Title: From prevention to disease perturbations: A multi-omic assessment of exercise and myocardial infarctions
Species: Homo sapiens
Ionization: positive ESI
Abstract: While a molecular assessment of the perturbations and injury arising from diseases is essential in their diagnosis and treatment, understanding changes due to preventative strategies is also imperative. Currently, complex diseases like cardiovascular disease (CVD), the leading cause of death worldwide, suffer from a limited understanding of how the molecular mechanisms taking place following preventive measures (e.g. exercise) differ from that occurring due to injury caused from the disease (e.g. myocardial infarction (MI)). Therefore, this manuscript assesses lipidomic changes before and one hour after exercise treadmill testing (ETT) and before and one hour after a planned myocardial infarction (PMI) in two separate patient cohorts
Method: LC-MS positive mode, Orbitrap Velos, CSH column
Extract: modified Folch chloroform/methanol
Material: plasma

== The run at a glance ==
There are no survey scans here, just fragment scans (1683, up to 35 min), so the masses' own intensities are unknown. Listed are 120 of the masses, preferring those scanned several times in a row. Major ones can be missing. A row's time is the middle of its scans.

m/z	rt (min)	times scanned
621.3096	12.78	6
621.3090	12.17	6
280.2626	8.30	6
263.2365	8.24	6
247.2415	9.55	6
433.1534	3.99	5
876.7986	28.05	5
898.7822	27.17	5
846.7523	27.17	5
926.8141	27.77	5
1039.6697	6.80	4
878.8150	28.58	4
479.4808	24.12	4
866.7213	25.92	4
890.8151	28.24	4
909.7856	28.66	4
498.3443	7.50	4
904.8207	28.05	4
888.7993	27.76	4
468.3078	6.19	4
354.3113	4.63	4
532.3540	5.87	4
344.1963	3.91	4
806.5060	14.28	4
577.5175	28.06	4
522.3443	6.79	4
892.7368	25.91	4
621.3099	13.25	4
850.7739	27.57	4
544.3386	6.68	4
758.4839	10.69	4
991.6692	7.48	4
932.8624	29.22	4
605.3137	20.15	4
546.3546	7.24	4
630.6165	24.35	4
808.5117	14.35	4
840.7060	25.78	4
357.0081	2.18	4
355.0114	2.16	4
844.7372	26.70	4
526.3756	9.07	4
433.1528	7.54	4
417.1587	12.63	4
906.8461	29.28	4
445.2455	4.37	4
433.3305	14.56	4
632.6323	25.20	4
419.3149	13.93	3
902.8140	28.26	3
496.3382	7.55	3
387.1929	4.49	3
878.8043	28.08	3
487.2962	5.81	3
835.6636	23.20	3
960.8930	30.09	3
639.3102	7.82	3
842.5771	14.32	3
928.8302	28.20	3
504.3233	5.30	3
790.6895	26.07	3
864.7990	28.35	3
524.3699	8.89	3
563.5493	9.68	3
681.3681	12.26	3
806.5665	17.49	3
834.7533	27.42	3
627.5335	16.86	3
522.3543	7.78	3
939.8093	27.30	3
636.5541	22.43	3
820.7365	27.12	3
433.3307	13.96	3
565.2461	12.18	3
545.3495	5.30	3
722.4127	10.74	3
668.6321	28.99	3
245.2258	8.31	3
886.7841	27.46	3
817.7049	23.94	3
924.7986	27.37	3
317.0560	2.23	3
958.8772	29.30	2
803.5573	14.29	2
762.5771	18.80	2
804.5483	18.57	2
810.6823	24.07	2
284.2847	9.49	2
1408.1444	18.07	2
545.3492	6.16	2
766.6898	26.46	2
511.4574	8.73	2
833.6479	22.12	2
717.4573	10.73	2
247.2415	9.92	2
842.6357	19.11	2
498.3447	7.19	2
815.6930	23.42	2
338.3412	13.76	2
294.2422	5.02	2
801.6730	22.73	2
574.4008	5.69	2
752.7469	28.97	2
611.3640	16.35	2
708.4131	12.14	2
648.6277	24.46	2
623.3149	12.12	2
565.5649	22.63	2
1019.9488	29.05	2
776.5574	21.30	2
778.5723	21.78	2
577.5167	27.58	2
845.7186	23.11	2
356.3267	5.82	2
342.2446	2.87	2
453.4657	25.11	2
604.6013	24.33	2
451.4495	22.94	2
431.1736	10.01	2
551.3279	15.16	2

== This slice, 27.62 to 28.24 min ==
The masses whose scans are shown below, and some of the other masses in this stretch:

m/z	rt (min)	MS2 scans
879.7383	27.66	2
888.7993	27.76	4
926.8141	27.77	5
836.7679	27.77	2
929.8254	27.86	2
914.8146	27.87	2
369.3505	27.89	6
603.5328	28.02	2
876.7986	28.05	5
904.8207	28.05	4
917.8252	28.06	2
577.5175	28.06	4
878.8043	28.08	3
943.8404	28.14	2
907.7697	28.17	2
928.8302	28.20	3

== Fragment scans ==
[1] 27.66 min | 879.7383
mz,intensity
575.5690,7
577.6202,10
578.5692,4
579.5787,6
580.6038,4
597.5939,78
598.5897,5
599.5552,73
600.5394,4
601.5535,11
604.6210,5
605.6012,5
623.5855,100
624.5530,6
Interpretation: Composition C55H100NaO6+; not identified further. A better scan would help confirm this.

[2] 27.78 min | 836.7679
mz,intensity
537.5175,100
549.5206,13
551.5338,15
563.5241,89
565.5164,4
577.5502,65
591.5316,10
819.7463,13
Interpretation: Composition C52H102NO6+; not identified further. A better scan would help confirm this.

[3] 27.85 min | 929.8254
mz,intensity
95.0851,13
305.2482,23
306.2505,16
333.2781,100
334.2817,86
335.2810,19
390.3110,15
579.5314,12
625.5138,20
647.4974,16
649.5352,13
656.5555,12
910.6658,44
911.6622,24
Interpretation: Composition C58H109N2O6+; not identified further. This ion alone may not settle the call.
Annotated peaks:
  647.4974 C38H67N2O6+
  625.5138 C36H69N2O6+
  390.3110 C25H42O3+•
  333.2781 C22H37O2+
  305.2482 C20H33O2+
  95.0851 C7H11+

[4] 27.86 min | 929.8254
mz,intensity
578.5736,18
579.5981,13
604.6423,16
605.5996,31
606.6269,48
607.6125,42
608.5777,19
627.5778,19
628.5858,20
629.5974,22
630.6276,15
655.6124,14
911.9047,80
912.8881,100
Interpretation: Best ion formula, uncertain: C58H109N2O6+. This ion alone may not settle the call.

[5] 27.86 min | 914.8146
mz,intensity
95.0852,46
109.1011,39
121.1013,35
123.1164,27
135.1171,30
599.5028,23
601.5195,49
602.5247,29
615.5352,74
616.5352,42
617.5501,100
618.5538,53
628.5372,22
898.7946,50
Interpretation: [M+NH4]+ of TG 55:4, C58H104O6 (rule-based lipid annotation).
Annotated peaks:
  898.7946 C58H106O6+•
  617.5501 C40H73O4+
  615.5352 C40H71O4+
  602.5247 C39H70O4+•
  601.5195 C39H69O4+
  599.5028 C39H67O4+
  135.1171 C10H15+
  123.1164 C9H15+
  121.1013 C9H13+
  109.1011 C8H13+
  95.0852 C7H11+

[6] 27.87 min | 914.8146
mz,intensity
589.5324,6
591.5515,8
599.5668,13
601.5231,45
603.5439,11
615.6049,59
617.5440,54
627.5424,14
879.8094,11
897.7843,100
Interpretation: Composition C58H108NO6+; not identified further.

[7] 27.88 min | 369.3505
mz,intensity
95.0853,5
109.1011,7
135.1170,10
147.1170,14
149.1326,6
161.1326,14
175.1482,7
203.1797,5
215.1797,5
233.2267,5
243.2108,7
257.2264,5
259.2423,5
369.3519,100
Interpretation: Composition C27H45+; not identified further.
Annotated peaks:
  369.3519 C27H45+ precursor
  259.2423 C19H31+
  257.2264 C19H29+
  243.2108 C18H27+
  233.2267 C17H29+
  215.1797 C16H23+
  203.1797 C15H23+
  175.1482 C13H19+
  161.1326 C12H17+
  149.1326 C11H17+
  147.1170 C11H15+
  135.1170 C10H15+
  109.1011 C8H13+
  95.0853 C7H11+

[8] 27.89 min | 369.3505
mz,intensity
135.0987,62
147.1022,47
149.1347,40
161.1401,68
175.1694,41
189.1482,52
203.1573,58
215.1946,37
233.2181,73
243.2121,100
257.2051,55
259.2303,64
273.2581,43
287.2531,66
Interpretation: Best ion formula, uncertain: C27H45+. A better scan would help confirm this. Much of the strong signal is not assigned to this ion.

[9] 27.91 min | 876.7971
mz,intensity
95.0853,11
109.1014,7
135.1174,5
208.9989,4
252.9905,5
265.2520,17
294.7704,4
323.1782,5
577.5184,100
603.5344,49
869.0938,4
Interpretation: [M+NH4]+ of TG 52:2, C55H102O6 (rule-based lipid annotation).
Annotated peaks:
  603.5344 C39H71O4+
  577.5184 C37H69O4+
  265.2520 C18H33O+
  135.1174 C10H15+
  109.1014 C8H13+
  95.0853 C7H11+

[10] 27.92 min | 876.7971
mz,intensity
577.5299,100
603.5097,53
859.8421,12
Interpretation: Best ion formula, uncertain: C55H106NO6+. A better scan would help confirm this.

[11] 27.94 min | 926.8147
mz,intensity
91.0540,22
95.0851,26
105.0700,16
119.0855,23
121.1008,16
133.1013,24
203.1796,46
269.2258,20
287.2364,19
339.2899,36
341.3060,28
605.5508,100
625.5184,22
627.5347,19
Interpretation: Lipid: TG 56:5 (C59H104O6, [M+NH4]+). Only the total of carbons and double bonds is known.
Annotated peaks:
  627.5347 C41H71O4+
  625.5184 C41H69O4+
  605.5508 C39H73O4+
  341.3060 C21H41O3+
  339.2899 C21H39O3+
  287.2364 C20H31O+
  269.2258 C20H29+
  203.1796 C15H23+
  133.1013 C10H13+
  121.1008 C9H13+
  119.0855 C9H11+
  105.0700 C8H9+
  95.0851 C7H11+
  91.0540 C7H7+

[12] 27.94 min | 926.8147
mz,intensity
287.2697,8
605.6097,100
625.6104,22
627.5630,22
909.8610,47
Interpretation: Best ion formula, uncertain: C59H108NO6+. A better scan would help confirm this.
Annotated peaks:
  625.6104 C40H81O4+

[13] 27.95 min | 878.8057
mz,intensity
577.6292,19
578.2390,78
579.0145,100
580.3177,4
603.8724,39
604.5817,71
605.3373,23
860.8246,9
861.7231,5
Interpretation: Best ion formula, uncertain: C55H106NO6+. The selected precursor is its M+2 isotope peak.

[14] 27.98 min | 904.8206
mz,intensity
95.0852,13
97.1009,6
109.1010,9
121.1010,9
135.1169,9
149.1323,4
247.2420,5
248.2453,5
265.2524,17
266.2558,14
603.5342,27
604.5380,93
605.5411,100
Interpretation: Best ion formula, uncertain: C57H108NO6+. The selected precursor is its M+2 isotope peak.

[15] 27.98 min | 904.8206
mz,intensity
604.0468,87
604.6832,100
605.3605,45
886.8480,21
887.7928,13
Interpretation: Best ion formula, uncertain: C57H108NO6+. The selected precursor is its M+2 isotope peak.

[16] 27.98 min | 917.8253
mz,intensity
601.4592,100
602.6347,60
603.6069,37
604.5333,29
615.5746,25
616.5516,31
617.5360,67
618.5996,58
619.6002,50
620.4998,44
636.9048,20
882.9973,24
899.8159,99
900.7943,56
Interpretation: Best ion formula, uncertain: C57H109N2O6+. A better scan would help confirm this.
Annotated peaks:
  899.8159 C57H107N2O5+ loss of H2O
  620.4998 C38H68O6+•
  619.6002 C41H79O3+
  617.5360 C39H71NO4+•
  616.5516 C36H74NO6+
  603.6069 C41H79O2+

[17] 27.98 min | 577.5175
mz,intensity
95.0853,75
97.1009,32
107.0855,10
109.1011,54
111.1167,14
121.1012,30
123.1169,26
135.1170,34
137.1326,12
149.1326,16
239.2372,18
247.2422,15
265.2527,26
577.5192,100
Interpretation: Composition C37H69O4+; not identified further.
Annotated peaks:
  577.5192 C37H69O4+ precursor
  265.2527 C18H33O+
  247.2422 C18H31+
  239.2372 C16H31O+
  149.1326 C11H17+
  137.1326 C10H17+
  135.1170 C10H15+
  123.1169 C9H15+
  121.1012 C9H13+
  111.1167 C8H15+
  109.1011 C8H13+
  107.0855 C8H11+
  97.1009 C7H13+
  95.0853 C7H11+

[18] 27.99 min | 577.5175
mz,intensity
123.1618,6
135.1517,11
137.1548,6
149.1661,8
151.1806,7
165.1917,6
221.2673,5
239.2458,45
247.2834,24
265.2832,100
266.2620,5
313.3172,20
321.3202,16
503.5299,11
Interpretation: Composition C37H69O4+; not identified further. A better scan would help confirm this. Much of the strong signal is not assigned to this ion.

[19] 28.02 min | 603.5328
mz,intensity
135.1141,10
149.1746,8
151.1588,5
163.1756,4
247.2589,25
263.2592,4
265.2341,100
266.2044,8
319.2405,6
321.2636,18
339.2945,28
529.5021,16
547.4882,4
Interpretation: Best ion formula, uncertain: C39H71O4+. Much of the strong signal is not assigned to this ion.

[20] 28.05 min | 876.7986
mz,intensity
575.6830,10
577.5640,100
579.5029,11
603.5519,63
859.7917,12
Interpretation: Composition C55H106NO6+; not identified further. A better scan would help confirm this.

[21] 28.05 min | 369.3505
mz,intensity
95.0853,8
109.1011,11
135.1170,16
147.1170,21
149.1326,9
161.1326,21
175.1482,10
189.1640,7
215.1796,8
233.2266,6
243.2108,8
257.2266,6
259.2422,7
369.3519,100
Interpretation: Composition C27H45+; not identified further. Likely class: Steroids and steroid derivatives.
Annotated peaks:
  369.3519 C27H45+ precursor
  259.2422 C19H31+
  257.2266 C19H29+
  243.2108 C18H27+
  233.2266 C17H29+
  215.1796 C16H23+
  189.1640 C14H21+
  175.1482 C13H19+
  161.1326 C12H17+
  149.1326 C11H17+
  147.1170 C11H15+
  135.1170 C10H15+
  109.1011 C8H13+
  95.0853 C7H11+

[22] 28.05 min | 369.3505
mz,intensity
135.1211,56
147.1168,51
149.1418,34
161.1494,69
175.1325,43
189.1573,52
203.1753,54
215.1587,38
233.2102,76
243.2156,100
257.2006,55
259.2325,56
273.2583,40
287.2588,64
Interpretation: Best ion formula, uncertain: C27H45+. A better scan would help confirm this. Much of the strong signal is not assigned to this ion.

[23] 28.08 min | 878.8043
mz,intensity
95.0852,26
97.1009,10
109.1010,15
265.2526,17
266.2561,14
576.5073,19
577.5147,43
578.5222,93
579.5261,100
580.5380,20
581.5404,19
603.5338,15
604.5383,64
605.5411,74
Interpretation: Composition C55H106NO6+; not identified further. The selected precursor is its M+2 isotope peak.

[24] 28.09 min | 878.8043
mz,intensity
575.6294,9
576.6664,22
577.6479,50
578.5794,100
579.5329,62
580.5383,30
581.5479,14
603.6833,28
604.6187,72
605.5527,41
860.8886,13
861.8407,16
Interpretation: Best ion formula, uncertain: C55H106NO6+. The selected precursor is its M+2 isotope peak.

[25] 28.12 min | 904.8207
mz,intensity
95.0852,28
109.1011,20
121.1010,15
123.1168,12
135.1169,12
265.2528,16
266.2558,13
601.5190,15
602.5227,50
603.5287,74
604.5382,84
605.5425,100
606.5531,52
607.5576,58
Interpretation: Best ion formula, uncertain: C57H108NO6+. The selected precursor is its M+2 isotope peak.

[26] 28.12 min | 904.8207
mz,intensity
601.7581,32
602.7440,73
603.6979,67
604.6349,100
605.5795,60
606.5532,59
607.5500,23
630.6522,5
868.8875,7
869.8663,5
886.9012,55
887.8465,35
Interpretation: Best ion formula, uncertain: C57H108NO6+. The selected precursor is its M+2 isotope peak.

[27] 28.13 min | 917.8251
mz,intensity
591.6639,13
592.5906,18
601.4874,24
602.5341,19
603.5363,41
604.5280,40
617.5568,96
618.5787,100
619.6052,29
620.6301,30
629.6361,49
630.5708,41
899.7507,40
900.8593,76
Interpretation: Best ion formula, uncertain: C57H109N2O6+. A better scan would help confirm this.
Annotated peaks:
  630.5708 C40H74N2O3+•
  629.6361 C42H81N2O+
  618.5787 C40H76NO3+
  604.5280 C38H70NO4+
  603.5363 C39H71O4+
  602.5341 C35H72NO6+

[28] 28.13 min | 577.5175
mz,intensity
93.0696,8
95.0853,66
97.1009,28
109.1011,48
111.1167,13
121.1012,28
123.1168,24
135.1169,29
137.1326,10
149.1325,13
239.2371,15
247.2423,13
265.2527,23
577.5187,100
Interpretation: Composition C37H69O4+; not identified further.
Annotated peaks:
  577.5187 C37H69O4+ precursor
  265.2527 C18H33O+
  247.2423 C18H31+
  239.2371 C16H31O+
  149.1325 C11H17+
  137.1326 C10H17+
  135.1169 C10H15+
  123.1168 C9H15+
  121.1012 C9H13+
  111.1167 C8H15+
  109.1011 C8H13+
  97.1009 C7H13+
  95.0853 C7H11+
  93.0696 C7H9+

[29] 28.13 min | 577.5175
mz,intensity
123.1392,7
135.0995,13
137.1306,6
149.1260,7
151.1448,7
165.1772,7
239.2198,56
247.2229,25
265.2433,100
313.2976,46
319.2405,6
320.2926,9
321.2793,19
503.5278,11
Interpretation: Best ion formula, uncertain: C37H69O4+.

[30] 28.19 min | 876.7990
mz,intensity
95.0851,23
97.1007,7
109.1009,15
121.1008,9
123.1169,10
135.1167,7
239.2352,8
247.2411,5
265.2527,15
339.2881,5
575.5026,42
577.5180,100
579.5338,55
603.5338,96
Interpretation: Lipid: TG 52:2 (C55H102O6, [M+NH4]+).
Annotated peaks:
  603.5338 C39H71O4+
  579.5338 C37H71O4+
  577.5180 C37H69O4+
  575.5026 C37H67O4+
  339.2881 C21H39O3+
  265.2527 C18H33O+
  247.2411 C18H31+
  135.1167 C10H15+
  123.1169 C9H15+
  121.1008 C9H13+
  109.1009 C8H13+
  97.1007 C7H13+
  95.0851 C7H11+

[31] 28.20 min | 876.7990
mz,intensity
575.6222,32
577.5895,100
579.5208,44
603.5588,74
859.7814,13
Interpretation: Best ion formula, uncertain: C55H106NO6+.
Annotated peaks:
  603.5588 C39H73NO3+•
  577.5895 C39H77O2+

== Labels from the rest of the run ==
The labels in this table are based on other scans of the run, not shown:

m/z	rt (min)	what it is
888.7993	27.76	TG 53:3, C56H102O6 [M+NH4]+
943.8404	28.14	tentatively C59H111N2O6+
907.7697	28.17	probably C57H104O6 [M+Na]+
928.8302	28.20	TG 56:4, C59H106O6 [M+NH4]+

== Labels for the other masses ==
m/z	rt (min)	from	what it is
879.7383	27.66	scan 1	probably C55H100NaO6+
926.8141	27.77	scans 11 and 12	TG 56:5, C59H104O6 [M+NH4]+
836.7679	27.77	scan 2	probably C52H102NO6+
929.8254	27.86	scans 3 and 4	probably C58H109N2O6+
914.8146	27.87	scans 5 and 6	TG 55:4, C58H104O6 [M+NH4]+
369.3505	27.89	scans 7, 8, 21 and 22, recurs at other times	C27H45+ (perhaps background, or a peak's tail)
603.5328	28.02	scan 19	tentatively C39H71O4+ (the spectrum may be mixed)
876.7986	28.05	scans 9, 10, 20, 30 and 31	TG 52:2, C55H102O6 [M+NH4]+
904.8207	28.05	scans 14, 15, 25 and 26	perhaps an isotope peak of C57H108NO6+
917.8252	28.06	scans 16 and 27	tentatively C57H109N2O6+
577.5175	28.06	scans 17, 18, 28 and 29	C37H69O4+
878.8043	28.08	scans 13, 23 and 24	perhaps an isotope peak of C55H106NO6+